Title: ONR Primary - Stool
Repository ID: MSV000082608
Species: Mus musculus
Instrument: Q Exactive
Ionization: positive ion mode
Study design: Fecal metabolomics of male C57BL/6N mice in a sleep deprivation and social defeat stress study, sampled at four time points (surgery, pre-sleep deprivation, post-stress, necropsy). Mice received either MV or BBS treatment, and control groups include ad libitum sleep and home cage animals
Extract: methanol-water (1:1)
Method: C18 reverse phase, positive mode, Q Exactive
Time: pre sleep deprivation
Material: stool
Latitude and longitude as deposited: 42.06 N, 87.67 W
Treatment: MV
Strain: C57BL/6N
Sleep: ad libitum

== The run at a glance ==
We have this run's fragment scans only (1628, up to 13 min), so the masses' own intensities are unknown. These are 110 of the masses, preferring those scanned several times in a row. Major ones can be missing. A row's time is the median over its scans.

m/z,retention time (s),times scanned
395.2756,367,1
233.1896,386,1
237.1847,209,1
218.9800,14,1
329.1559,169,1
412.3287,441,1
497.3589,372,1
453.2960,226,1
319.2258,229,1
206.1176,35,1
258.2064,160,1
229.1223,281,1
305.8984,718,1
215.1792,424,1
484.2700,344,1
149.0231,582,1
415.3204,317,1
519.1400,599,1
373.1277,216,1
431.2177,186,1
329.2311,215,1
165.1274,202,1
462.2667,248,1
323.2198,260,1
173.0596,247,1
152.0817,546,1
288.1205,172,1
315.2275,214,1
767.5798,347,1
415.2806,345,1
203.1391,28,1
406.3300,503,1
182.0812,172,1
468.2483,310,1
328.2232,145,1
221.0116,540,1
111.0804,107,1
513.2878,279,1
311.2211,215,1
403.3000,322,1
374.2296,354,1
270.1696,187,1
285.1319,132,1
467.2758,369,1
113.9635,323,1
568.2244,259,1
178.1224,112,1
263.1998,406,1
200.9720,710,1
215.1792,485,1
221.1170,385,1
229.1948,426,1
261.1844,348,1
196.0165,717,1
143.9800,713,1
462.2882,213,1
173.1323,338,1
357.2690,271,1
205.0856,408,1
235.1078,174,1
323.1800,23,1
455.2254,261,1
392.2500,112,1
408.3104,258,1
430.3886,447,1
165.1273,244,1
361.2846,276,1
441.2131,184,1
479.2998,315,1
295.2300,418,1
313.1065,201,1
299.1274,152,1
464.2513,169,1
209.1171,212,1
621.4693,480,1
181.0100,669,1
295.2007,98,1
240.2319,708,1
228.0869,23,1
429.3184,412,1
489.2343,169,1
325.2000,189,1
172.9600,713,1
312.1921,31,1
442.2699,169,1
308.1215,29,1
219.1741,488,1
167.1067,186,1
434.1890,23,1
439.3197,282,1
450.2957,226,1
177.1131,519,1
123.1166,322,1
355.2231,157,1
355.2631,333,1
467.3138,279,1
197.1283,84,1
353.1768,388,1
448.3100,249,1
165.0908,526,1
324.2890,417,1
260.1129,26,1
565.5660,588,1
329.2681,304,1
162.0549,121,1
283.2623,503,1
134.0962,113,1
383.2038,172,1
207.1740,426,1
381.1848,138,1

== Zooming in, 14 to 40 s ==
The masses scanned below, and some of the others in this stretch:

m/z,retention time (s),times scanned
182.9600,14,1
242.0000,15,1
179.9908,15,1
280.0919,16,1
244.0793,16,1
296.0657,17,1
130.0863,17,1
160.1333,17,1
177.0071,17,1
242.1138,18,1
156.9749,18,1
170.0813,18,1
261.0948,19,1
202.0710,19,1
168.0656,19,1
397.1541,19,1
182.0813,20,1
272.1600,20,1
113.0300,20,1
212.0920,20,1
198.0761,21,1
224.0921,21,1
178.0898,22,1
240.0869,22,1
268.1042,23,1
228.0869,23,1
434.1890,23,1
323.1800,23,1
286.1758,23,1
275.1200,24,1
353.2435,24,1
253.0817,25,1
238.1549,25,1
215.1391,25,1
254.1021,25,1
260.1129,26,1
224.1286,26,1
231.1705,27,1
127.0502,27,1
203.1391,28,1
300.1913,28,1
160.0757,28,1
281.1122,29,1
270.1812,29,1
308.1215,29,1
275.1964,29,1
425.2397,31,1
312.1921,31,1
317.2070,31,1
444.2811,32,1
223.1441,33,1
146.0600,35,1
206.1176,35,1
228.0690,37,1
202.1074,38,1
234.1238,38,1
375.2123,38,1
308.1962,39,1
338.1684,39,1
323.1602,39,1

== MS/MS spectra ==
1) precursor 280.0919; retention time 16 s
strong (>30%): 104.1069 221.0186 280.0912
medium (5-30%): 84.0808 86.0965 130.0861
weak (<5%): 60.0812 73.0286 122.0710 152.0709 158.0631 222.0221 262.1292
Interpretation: C8H20NO6P, seen as [M+Na]+; assigned to Glycero-3-phosphocholine, C[N+](C)(C)CCOP(=O)([O-])OCC(O)CO. Likely class: Glycerophospholipids.
Assigned peaks:
  84.0808 = C5H10N+
  86.0965 = C5H12N+
  104.1069 = C5H14NO+ choline
  130.0861 = C6H12NO2+
  221.0186 = C5H11NaO6P+ (loss of C3H9N)
  280.0912 = C8H20NNaO6P+ (precursor)
Candidates for C8H20NO6P [M+Na]+, with the chance of each:
  Glycero-3-phosphocholine, C[N+](C)(C)CCOP(=O)([O-])OCC(O)CO, p=0.95
  not listed, p=0.05

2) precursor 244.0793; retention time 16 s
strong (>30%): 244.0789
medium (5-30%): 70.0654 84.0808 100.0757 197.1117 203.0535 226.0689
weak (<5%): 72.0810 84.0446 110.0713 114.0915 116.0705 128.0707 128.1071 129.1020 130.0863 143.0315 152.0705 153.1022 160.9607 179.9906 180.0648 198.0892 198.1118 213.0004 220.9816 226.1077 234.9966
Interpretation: Likely formula C8H15NO6 ([M+Na]+, ion C8H15NNaO6+). Likely class: Organooxygen compounds.
Assigned peaks:
  70.0654 = C4H8N+
  72.0810 = C4H10N+
  84.0446 = C4H6NO+
  84.0808 = C5H10N+
  100.0757 = C5H10NO+
  114.0915 = C6H12NO+
  116.0705 = C5H10NO2+
  128.0707 = C6H10NO2+
  130.0863 = C6H12NO2+
  143.0315 = C4H8NaO4+
  152.0705 = C8H10NO2+
  226.0689 = C8H13NNaO5+ (loss of H2O)
  244.0789 = C8H15NNaO6+ (precursor)

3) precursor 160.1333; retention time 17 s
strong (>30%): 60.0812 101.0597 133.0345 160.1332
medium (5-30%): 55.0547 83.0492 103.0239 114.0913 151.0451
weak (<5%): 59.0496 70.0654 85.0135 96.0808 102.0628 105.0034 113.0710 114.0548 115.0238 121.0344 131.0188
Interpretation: Composition C8H18NO2+; not identified further.
Assigned peaks:
  55.0547 = C4H7+
  60.0812 = C3H10N+
  70.0654 = C4H8N+ (loss of C4H10O2)
  83.0492 = C5H7O+
  101.0597 = C5H9O2+ (loss of C3H9N)
  114.0913 = C6H12NO+ (loss of C2H6O)
  160.1332 = C8H18NO2+ (precursor)

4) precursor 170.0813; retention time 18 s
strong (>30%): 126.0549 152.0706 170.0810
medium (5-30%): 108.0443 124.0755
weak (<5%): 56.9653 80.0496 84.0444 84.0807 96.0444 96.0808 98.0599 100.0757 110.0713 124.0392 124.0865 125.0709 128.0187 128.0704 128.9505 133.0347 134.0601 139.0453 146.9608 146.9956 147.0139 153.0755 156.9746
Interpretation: Composition C8H12NO3+; not identified further.
Assigned peaks:
  80.0496 = C5H6N+ (loss of C3H6O3)
  84.0444 = C4H6NO+ (loss of C4H6O2)
  84.0807 = C5H10N+ (loss of C3H2O3)
  96.0444 = C5H6NO+ (loss of C3H6O2)
  96.0808 = C6H10N+ (loss of C2H2O3)
  98.0599 = C5H8NO+ (loss of C3H4O2)
  100.0757 = C5H10NO+ (loss of C3H2O2)
  108.0443 = C6H6NO+ (loss of C2H6O2)
  124.0392 = C6H6NO2+ (loss of C2H6O)
  124.0755 = C7H10NO+ (loss of CH2O2)
  126.0549 = C6H8NO2+ (loss of C2H4O)
  128.0704 = C6H10NO2+ (loss of C2H2O)
  134.0601 = C8H8NO+ (loss of 2 H2O)
  152.0706 = C8H10NO2+ (loss of H2O)
  170.0810 = C8H12NO3+ (precursor)

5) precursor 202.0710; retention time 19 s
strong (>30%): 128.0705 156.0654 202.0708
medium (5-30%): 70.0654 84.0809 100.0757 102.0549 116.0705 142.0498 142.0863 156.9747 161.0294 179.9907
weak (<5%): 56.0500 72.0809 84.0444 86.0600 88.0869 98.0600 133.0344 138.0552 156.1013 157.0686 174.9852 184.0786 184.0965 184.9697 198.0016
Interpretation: Composition C8H12NO5+; not identified further.
Assigned peaks:
  70.0654 = C4H8N+
  84.0444 = C4H6NO+
  84.0809 = C5H10N+
  86.0600 = C4H8NO+
  100.0757 = C5H10NO+
  102.0549 = C4H8NO2+
  116.0705 = C5H10NO2+ (loss of C3H2O3)
  128.0705 = C6H10NO2+ (loss of C2H2O3)
  142.0498 = C6H8NO3+ (loss of C2H4O2)
  156.0654 = C7H10NO3+ (loss of CH2O2)
  202.0708 = C8H12NO5+ (precursor)

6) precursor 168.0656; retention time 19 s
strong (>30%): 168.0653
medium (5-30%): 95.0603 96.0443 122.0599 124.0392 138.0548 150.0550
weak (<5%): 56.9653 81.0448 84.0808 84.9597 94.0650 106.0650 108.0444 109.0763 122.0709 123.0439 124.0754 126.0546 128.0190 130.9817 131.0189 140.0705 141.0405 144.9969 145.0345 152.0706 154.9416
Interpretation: Composition C8H10NO3+; not identified further.
Assigned peaks:
  84.0808 = C5H10N+ (loss of C3O3)
  94.0650 = C6H8N+ (loss of C2H2O3)
  96.0443 = C5H6NO+ (loss of C3H4O2)
  106.0650 = C7H8N+ (loss of CH2O3)
  108.0444 = C6H6NO+ (loss of C2H4O2)
  122.0599 = C7H8NO+ (loss of CH2O2)
  123.0439 = C7H7O2+ (loss of CH3NO)
  124.0392 = C6H6NO2+ (loss of C2H4O)
  124.0754 = C7H10NO+ (loss of CO2)
  126.0546 = C6H8NO2+ (loss of C2H2O)
  138.0548 = C7H8NO2+ (loss of CH2O)
  140.0705 = C7H10NO2+ (loss of CO)
  150.0550 = C8H8NO2+ (loss of H2O)
  168.0653 = C8H10NO3+ (precursor)

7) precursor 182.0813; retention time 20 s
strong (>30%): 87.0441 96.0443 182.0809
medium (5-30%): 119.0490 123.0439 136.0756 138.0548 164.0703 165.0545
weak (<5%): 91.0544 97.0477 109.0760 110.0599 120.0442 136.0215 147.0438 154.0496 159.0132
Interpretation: Composition C9H12NO3+; not identified further.
Assigned peaks:
  87.0441 = C4H7O2+ (loss of C5H5NO)
  96.0443 = C5H6NO+ (loss of C4H6O2)
  119.0490 = C8H7O+ (loss of CH5NO2)
  123.0439 = C7H7O2+ (loss of C2H5NO)
  136.0756 = C8H10NO+ (loss of CH2O2)
  138.0548 = C7H8NO2+ (loss of C2H4O)
  147.0438 = C9H7O2+ (loss of H2O + NH3)
  164.0703 = C9H10NO2+ (loss of H2O)
  165.0545 = C9H9O3+ (loss of NH3)
  182.0809 = C9H12NO3+ (precursor)

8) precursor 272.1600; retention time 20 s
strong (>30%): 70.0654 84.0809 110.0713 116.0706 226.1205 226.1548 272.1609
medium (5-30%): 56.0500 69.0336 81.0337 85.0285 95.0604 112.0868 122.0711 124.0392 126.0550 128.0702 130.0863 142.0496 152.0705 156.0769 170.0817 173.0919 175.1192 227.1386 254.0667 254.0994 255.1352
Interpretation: Likely formula C12H21N3O4 ([M+H]+, ion C12H22N3O4+).
Assigned peaks:
  56.0500 = C3H6N+
  69.0336 = C4H5O+
  70.0654 = C4H8N+
  81.0337 = C5H5O+
  84.0809 = C5H10N+
  85.0285 = C4H5O2+
  95.0604 = C5H7N2+
  110.0713 = C5H8N3+
  112.0868 = C5H10N3+
  116.0706 = C5H10NO2+
  122.0711 = C6H8N3+
  124.0392 = C6H6NO2+
  126.0550 = C6H8NO2+
  128.0702 = C6H10NO2+
  130.0863 = C6H12NO2+
  142.0496 = C6H8NO3+
  152.0705 = C8H10NO2+
  156.0769 = C6H10N3O2+
  170.0817 = C8H12NO3+
  173.0919 = C7H13N2O3+ (loss of C5H9NO)
  226.1548 = C11H20N3O2+ (loss of CH2O2)
  227.1386 = C11H19N2O3+ (loss of CH3NO)
  272.1609 = C12H22N3O4+ (precursor)

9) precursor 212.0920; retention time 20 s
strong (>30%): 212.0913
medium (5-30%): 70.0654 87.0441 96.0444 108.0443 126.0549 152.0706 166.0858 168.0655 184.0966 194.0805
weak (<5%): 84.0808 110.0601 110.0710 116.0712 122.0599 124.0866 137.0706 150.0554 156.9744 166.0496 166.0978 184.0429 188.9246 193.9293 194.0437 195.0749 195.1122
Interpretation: Composition C10H14NO4+; not identified further.
Assigned peaks:
  70.0654 = C4H8N+
  84.0808 = C5H10N+
  87.0441 = C4H7O2+
  96.0444 = C5H6NO+
  108.0443 = C6H6NO+
  110.0601 = C6H8NO+
  116.0712 = C5H10NO2+ (loss of C5H4O2)
  122.0599 = C7H8NO+ (loss of C3H6O3)
  126.0549 = C6H8NO2+ (loss of C4H6O2)
  150.0554 = C8H8NO2+ (loss of C2H6O2)
  152.0706 = C8H10NO2+ (loss of C2H4O2)
  166.0496 = C8H8NO3+ (loss of C2H6O)
  166.0858 = C9H12NO2+ (loss of CH2O2)
  168.0655 = C8H10NO3+ (loss of C2H4O)
  184.0966 = C9H14NO3+ (loss of CO)
  194.0805 = C10H12NO3+ (loss of H2O)
  212.0913 = C10H14NO4+ (precursor)
Candidates for C10H13NO4 [M+H]+, with the chance of each:
  4-[2-formyl-5-(hydroxymethyl)pyrrol-1-yl]butanoic acid, O=Cc1ccc(CO)n1CCCC(=O)O, p=0.15
  4-[5-hydroxy-2-(hydroxymethyl)pyridin-1-ium-1-yl]butanoate, O=C([O-])CCC[n+]1cc(O)ccc1CO, p=0.08
  4-(3-hydroxy-2-methyl-4-oxo-1-pyridinyl)butanoic acid, Cc1c(O)c(=O)ccn1CCCC(=O)O, p=0.03
  not listed, p=0.74

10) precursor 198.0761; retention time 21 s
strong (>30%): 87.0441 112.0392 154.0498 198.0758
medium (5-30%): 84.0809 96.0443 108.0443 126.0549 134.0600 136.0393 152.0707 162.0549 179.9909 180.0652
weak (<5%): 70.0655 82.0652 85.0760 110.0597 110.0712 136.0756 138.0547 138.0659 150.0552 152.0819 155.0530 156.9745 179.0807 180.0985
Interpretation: Composition C9H12NO4+; not identified further.
Assigned peaks:
  70.0655 = C4H8N+
  82.0652 = C5H8N+
  84.0809 = C5H10N+
  87.0441 = C4H7O2+
  96.0443 = C5H6NO+
  108.0443 = C6H6NO+ (loss of C3H6O3)
  110.0597 = C6H8NO+ (loss of C3H4O3)
  112.0392 = C5H6NO2+ (loss of C4H6O2)
  126.0549 = C6H8NO2+ (loss of C3H4O2)
  134.0600 = C8H8NO+ (loss of CH2O2 + H2O)
  136.0393 = C7H6NO2+ (loss of C2H6O2)
  136.0756 = C8H10NO+ (loss of CH2O3)
  138.0547 = C7H8NO2+ (loss of C2H4O2)
  152.0707 = C8H10NO2+ (loss of CH2O2)
  154.0498 = C7H8NO3+ (loss of C2H4O)
  162.0549 = C9H8NO2+ (loss of 2 H2O)
  180.0652 = C9H10NO3+ (loss of H2O)
  198.0758 = C9H12NO4+ (precursor)
Candidates for C9H11NO4 [M+H]+, with the chance of each:
  CC(O)C1C(=O)N2C(C(=O)O)=CCC12, p=0.37
  not listed, p=0.63

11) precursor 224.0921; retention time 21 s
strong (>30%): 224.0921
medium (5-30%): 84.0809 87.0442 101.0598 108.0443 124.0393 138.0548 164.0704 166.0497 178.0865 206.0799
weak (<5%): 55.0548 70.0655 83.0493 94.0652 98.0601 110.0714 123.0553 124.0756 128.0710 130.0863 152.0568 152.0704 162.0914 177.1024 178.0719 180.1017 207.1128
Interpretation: Composition C11H14NO4+; not identified further.
Assigned peaks:
  55.0548 = C4H7+
  70.0655 = C4H8N+
  83.0493 = C5H7O+
  84.0809 = C5H10N+
  87.0442 = C4H7O2+
  94.0652 = C6H8N+
  98.0601 = C5H8NO+
  101.0598 = C5H9O2+
  108.0443 = C6H6NO+
  124.0393 = C6H6NO2+
  124.0756 = C7H10NO+
  128.0710 = C6H10NO2+ (loss of C5H4O2)
  138.0548 = C7H8NO2+ (loss of C4H6O2)
  152.0704 = C8H10NO2+ (loss of C3H4O2)
  162.0914 = C10H12NO+ (loss of CH2O3)
  164.0704 = C9H10NO2+ (loss of C2H4O2)
  166.0497 = C8H8NO3+ (loss of C3H6O)
  178.0865 = C10H12NO2+ (loss of CH2O2)
  180.1017 = C10H14NO2+ (loss of CO2)
  224.0921 = C11H14NO4+ (precursor)

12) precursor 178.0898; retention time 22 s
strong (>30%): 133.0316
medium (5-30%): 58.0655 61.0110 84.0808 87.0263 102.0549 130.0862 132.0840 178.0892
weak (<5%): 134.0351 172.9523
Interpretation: Composition C7H16NO2S+; not identified further. Likely class: Carboxylic acids and derivatives.
Assigned peaks:
  58.0655 = C3H8N+
  61.0110 = C2H5S+
  84.0808 = C5H10N+ (loss of C2H6O2S)
  87.0263 = C4H7S+ (loss of C3H9NO2)
  102.0549 = C4H8NO2+ (loss of C3H8S)
  130.0862 = C6H12NO2+ (loss of CH4S)
  132.0840 = C6H14NS+ (loss of CH2O2)
  133.0316 = C5H9O2S+ (loss of C2H7N)
  178.0892 = C7H16NO2S+ (precursor)

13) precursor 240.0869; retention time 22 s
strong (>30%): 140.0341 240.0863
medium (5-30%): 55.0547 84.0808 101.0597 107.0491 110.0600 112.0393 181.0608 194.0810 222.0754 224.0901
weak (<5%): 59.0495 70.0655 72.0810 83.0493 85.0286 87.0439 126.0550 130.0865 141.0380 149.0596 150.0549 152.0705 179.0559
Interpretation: Likely formula C11H13NO5 ([M+H]+, ion C11H14NO5+). Likely class: Pyridines and derivatives.
Assigned peaks:
  55.0547 = C4H7+
  70.0655 = C4H8N+
  83.0493 = C5H7O+
  84.0808 = C5H10N+
  101.0597 = C5H9O2+
  107.0491 = C7H7O+
  110.0600 = C6H8NO+
  112.0393 = C5H6NO2+
  140.0341 = C6H6NO3+
  194.0810 = C10H12NO3+ (loss of CH2O2)
  222.0754 = C11H12NO4+ (loss of H2O)
  240.0863 = C11H14NO5+ (precursor)

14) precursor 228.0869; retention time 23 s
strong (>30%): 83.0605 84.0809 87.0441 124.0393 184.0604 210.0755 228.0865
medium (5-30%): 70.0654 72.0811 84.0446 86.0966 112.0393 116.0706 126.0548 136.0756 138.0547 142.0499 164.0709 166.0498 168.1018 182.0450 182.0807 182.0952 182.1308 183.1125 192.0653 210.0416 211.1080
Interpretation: Likely formula C10H13NO5 ([M+H]+, ion C10H14NO5+).
Assigned peaks:
  70.0654 = C4H8N+
  72.0811 = C4H10N+
  84.0446 = C4H6NO+
  84.0809 = C5H10N+
  87.0441 = C4H7O2+
  112.0393 = C5H6NO2+
  116.0706 = C5H10NO2+
  124.0393 = C6H6NO2+
  126.0548 = C6H8NO2+
  136.0756 = C8H10NO+ (loss of C2H4O4)
  138.0547 = C7H8NO2+ (loss of C3H6O3)
  142.0499 = C6H8NO3+ (loss of C4H6O2)
  164.0709 = C9H10NO2+ (loss of CH2O2 + H2O)
  166.0498 = C8H8NO3+ (loss of C2H6O2)
  182.0450 = C8H8NO4+ (loss of C2H6O)
  182.0807 = C9H12NO3+ (loss of CH2O2)
  184.0604 = C8H10NO4+ (loss of C2H4O)
  192.0653 = C10H10NO3+ (loss of 2 H2O)
  210.0755 = C10H12NO4+ (loss of H2O)
  228.0865 = C10H14NO5+ (precursor)

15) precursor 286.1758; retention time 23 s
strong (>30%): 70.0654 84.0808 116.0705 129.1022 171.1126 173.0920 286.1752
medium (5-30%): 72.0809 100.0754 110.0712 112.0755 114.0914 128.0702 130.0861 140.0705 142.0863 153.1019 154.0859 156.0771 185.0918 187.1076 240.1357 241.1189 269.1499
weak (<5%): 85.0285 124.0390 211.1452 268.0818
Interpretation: Likely formula C13H23N3O4 ([M+H]+, ion C13H24N3O4+). Likely class: Carboxylic acids and derivatives.
Assigned peaks:
  70.0654 = C4H8N+
  72.0809 = C4H10N+
  84.0808 = C5H10N+
  100.0754 = C5H10NO+
  110.0712 = C5H8N3+
  112.0755 = C6H10NO+
  114.0914 = C6H12NO+
  116.0705 = C5H10NO2+
  128.0702 = C6H10NO2+
  129.1022 = C6H13N2O+
  130.0861 = C6H12NO2+
  140.0705 = C7H10NO2+
  142.0863 = C7H12NO2+
  153.1019 = C8H13N2O+
  154.0859 = C8H12NO2+
  156.0771 = C6H10N3O2+
  171.1126 = C8H15N2O2+
  173.0920 = C7H13N2O3+
  185.0918 = C8H13N2O3+
  187.1076 = C8H15N2O3+ (loss of C5H9NO)
  241.1189 = C11H17N2O4+ (loss of C2H7N)
  269.1499 = C13H21N2O4+ (loss of NH3)
  286.1752 = C13H24N3O4+ (precursor)
Candidates for C13H23N3O4 [M+H]+, with the chance of each:
  NCCCCCC(=O)NCC(=O)N1CCCC1C(=O)O, p=0.17
  CC(=O)NC(CCCCN)C(=O)N1CCCC1C(=O)O (in silico), p=0.07
  not listed, p=0.76

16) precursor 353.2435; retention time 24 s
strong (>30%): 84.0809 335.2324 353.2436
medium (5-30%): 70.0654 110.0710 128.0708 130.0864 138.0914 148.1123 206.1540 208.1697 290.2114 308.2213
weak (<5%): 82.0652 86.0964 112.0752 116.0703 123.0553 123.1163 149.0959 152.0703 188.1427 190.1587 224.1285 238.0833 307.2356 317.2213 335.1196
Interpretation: Likely formula C19H32N2O4 ([M+H]+, ion C19H33N2O4+).
Assigned peaks:
  70.0654 = C4H8N+
  82.0652 = C5H8N+
  84.0809 = C5H10N+
  116.0703 = C5H10NO2+
  123.0553 = C6H7N2O+
  128.0708 = C6H10NO2+
  130.0864 = C6H12NO2+
  138.0914 = C8H12NO+
  148.1123 = C10H14N+
  149.0959 = C10H13O+
  188.1427 = C13H18N+
  206.1540 = C13H20NO+
  208.1697 = C13H22NO+
  224.1285 = C12H18NO3+
  290.2114 = C18H28NO2+ (loss of CH5NO2)
  308.2213 = C18H30NO3+ (loss of CH3NO)
  317.2213 = C19H29N2O2+ (loss of 2 H2O)
  335.2324 = C19H31N2O3+ (loss of H2O)
  353.2436 = C19H33N2O4+ (precursor)

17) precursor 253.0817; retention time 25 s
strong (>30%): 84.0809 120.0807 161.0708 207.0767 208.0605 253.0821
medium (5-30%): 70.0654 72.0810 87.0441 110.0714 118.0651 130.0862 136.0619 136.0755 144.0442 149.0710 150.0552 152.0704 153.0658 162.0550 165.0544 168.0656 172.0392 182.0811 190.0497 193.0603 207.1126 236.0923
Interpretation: Likely formula C11H12N2O5 ([M+H]+, ion C11H13N2O5+).
Assigned peaks:
  70.0654 = C4H8N+
  84.0809 = C5H10N+
  87.0441 = C4H7O2+
  118.0651 = C8H8N+
  120.0807 = C8H10N+
  136.0755 = C8H10NO+
  144.0442 = C9H6NO+
  149.0710 = C8H9N2O+
  150.0552 = C8H8NO2+
  152.0704 = C8H10NO2+
  153.0658 = C7H9N2O2+
  161.0708 = C9H9N2O+ (loss of C2H4O4)
  162.0550 = C9H8NO2+ (loss of C2H5NO3)
  165.0544 = C9H9O3+ (loss of C2H4N2O2)
  168.0656 = C8H10NO3+ (loss of C3H3NO2)
  172.0392 = C10H6NO2+
  182.0811 = C9H12NO3+ (loss of C2HNO2)
  190.0497 = C10H8NO3+ (loss of CH5NO2)
  193.0603 = C9H9N2O3+ (loss of C2H4O2)
  207.0767 = C10H11N2O3+ (loss of CH2O2)
  208.0605 = C10H10NO4+ (loss of CH3NO)
  253.0821 = C11H13N2O5+ (precursor)
Candidates for C11H12N2O5 [M+H]+, with the chance of each:
  2-[(2-aminobenzoyl)amino]butanedioic acid, Nc1ccccc1C(=O)NC(CC(=O)O)C(=O)O, p=0.10
  not listed, p=0.90

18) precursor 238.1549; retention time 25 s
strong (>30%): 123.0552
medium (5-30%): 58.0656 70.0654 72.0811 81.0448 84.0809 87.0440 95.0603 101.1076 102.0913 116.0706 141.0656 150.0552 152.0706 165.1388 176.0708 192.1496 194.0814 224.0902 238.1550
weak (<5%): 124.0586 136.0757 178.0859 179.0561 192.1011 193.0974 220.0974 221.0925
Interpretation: Composition C12H20N3O2+; not identified further.
Assigned peaks:
  58.0656 = C3H8N+
  70.0654 = C4H8N+
  72.0811 = C4H10N+
  81.0448 = C4H5N2+
  84.0809 = C5H10N+
  87.0440 = C4H7O2+
  95.0603 = C5H7N2+
  101.1076 = C5H13N2+
  102.0913 = C5H12NO+
  116.0706 = C5H10NO2+
  123.0552 = C6H7N2O+
  136.0757 = C8H10NO+
  141.0656 = C6H9N2O2+ (loss of C6H11N)
  150.0552 = C8H8NO2+ (loss of C4H12N2)
  152.0706 = C8H10NO2+ (loss of C4H10N2)
  165.1388 = C10H17N2+ (loss of C2H3NO2)
  192.1011 = C11H14NO2+ (loss of CH6N2)
  192.1496 = C11H18N3+ (loss of CH2O2)
  238.1550 = C12H20N3O2+ (precursor)

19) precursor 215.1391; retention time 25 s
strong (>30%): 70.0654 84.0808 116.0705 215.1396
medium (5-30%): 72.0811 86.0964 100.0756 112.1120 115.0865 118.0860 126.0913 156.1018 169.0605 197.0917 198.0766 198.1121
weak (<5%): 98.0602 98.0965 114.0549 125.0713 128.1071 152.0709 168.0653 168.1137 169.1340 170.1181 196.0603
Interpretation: Likely formula C10H18N2O3 ([M+H]+, ion C10H19N2O3+). Likely class: Carboxylic acids and derivatives.
Assigned peaks:
  70.0654 = C4H8N+
  72.0811 = C4H10N+
  84.0808 = C5H10N+
  86.0964 = C5H12N+
  100.0756 = C5H10NO+
  112.1120 = C7H14N+
  115.0865 = C5H11N2O+
  116.0705 = C5H10NO2+ (loss of C5H9NO)
  118.0860 = C5H12NO2+ (loss of C5H7NO)
  126.0913 = C7H12NO+ (loss of C3H7NO2)
  156.1018 = C8H14NO2+ (loss of C2H5NO)
  169.1340 = C9H17N2O+ (loss of CH2O2)
  198.1121 = C10H16NO3+ (loss of NH3)
  215.1396 = C10H19N2O3+ (precursor)
Candidates for C10H18N2O3 [M+H]+, with the chance of each:
  1-(5-aminopentanoyl)pyrrolidine-2-carboxylic acid, NCCCCC(=O)N1CCCC1C(=O)O (in silico), p=0.19
  not listed, p=0.81

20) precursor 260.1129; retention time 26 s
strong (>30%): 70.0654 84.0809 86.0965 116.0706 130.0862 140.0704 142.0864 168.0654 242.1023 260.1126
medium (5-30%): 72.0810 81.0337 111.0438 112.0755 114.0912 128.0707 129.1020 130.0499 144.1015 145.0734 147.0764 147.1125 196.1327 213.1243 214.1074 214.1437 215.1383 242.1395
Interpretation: Likely formula C11H17NO6 ([M+H]+, ion C11H18NO6+). Likely class: Carboxylic acids and derivatives.
Assigned peaks:
  70.0654 = C4H8N+
  72.0810 = C4H10N+
  81.0337 = C5H5O+
  84.0809 = C5H10N+
  86.0965 = C5H12N+
  111.0438 = C6H7O2+
  112.0755 = C6H10NO+
  114.0912 = C6H12NO+
  116.0706 = C5H10NO2+
  128.0707 = C6H10NO2+
  130.0499 = C5H8NO3+
  130.0862 = C6H12NO2+
  140.0704 = C7H10NO2+
  142.0864 = C7H12NO2+
  144.1015 = C7H14NO2+
  168.0654 = C8H10NO3+ (loss of C3H8O3)
  214.1074 = C10H16NO4+ (loss of CH2O2)
  242.1023 = C11H16NO5+ (loss of H2O)
  260.1126 = C11H18NO6+ (precursor)

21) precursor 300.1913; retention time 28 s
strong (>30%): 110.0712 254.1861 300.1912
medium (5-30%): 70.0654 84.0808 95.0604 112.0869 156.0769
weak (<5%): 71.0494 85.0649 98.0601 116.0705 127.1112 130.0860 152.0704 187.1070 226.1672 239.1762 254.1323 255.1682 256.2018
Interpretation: Level 3: related to the [M+H]+ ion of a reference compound, CCCCCC(CC)NC(Cc1cnc[nH]1)C(=O)O, with +O2 (+31.9898 Da). Likely C14H25N3O4, observed as [M+H]+. The scaffold is a hypothesis.
Assigned peaks:
  95.0604 = C5H7N2+
  110.0712 = C5H8N3+
  112.0869 = C5H10N3+
  156.0769 = C6H10N3O2+
  254.1861 = C13H24N3O2+ (loss of CH2O2)
  256.2018 = C13H26N3O2+ (loss of CO2)
  300.1912 = C14H26N3O4+ (precursor)

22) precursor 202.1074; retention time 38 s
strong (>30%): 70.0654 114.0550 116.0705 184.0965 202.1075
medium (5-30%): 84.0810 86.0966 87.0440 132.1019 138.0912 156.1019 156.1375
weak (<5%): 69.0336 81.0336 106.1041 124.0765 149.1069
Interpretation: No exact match. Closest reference: 3-hydroxybutyroyl 2-aminopentanoic acid, CCCC(NC(=O)CC(C)O)C(=O)O ([M+H]+ 204.1230), shifted by -2.0157 (-H2). So [M+H]+ of C9H15NO4. Likely change: two fewer hydrogens (one more ring or double bond). The link is tentative.
Assigned peaks:
  69.0336 = C4H5O+
  70.0654 = C4H8N+
  87.0440 = C4H7O2+
  114.0550 = C5H8NO2+ (loss of C4H8O2)
  116.0705 = C5H10NO2+ (loss of C4H6O2)
  138.0912 = C8H12NO+ (loss of CH2O2 + H2O)
  156.1019 = C8H14NO2+ (loss of CH2O2)
  184.0965 = C9H14NO3+ (loss of H2O)
  202.1075 = C9H16NO4+ (precursor)

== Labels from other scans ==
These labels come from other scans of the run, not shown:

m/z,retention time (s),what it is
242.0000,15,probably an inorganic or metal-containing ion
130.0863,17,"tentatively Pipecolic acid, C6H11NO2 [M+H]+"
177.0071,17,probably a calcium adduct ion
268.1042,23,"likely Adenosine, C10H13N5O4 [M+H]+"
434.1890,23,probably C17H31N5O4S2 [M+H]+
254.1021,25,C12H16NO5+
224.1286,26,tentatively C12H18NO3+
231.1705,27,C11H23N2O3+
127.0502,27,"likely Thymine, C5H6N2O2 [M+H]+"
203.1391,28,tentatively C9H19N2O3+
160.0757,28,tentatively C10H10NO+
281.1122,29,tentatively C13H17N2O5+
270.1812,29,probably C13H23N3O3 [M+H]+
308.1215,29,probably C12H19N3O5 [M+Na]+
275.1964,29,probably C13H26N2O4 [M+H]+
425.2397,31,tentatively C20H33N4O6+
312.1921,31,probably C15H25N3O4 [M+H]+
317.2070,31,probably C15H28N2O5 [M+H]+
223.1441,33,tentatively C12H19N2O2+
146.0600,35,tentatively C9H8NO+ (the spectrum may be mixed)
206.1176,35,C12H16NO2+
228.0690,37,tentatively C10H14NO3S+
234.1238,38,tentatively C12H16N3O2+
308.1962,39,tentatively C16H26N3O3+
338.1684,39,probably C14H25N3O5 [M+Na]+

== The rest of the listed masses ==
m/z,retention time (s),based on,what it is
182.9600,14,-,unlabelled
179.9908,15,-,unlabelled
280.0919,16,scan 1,"Glycero-3-phosphocholine, C8H20NO6P [M+Na]+"
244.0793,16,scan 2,probably C8H15NO6 [M+Na]+
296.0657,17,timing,probably [M+K]+ of the molecule that gives 280.0919 (Glycero-3-phosphocholine)
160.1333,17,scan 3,C8H18NO2+
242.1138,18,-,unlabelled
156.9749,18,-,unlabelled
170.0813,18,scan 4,C8H12NO3+
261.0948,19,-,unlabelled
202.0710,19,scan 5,C8H12NO5+
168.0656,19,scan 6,C8H10NO3+
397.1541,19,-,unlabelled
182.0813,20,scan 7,C9H12NO3+
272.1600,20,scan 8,probably C12H21N3O4 [M+H]+
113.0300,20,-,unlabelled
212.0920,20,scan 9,C10H14NO4+
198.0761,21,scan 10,C9H12NO4+
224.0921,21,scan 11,C11H14NO4+
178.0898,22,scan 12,C7H16NO2S+
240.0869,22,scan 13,probably C11H13NO5 [M+H]+
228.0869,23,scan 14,probably C10H13NO5 [M+H]+
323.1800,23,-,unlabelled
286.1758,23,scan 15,probably C13H23N3O4 [M+H]+
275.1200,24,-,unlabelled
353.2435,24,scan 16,probably C19H32N2O4 [M+H]+
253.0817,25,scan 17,probably C11H12N2O5 [M+H]+
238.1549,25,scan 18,C12H20N3O2+
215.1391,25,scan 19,probably C10H18N2O3 [M+H]+
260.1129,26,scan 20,probably C11H17NO6 [M+H]+
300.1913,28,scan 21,probably C14H25N3O4 [M+H]+
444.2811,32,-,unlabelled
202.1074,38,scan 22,probably C9H15NO4 [M+H]+
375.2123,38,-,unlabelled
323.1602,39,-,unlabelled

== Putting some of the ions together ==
- At 16 s, 2 masses probably come from one molecule, Glycero-3-phosphocholine (C8H20NO6P): 280.0919 [M+Na]+ and 296.0657 [M+K]+.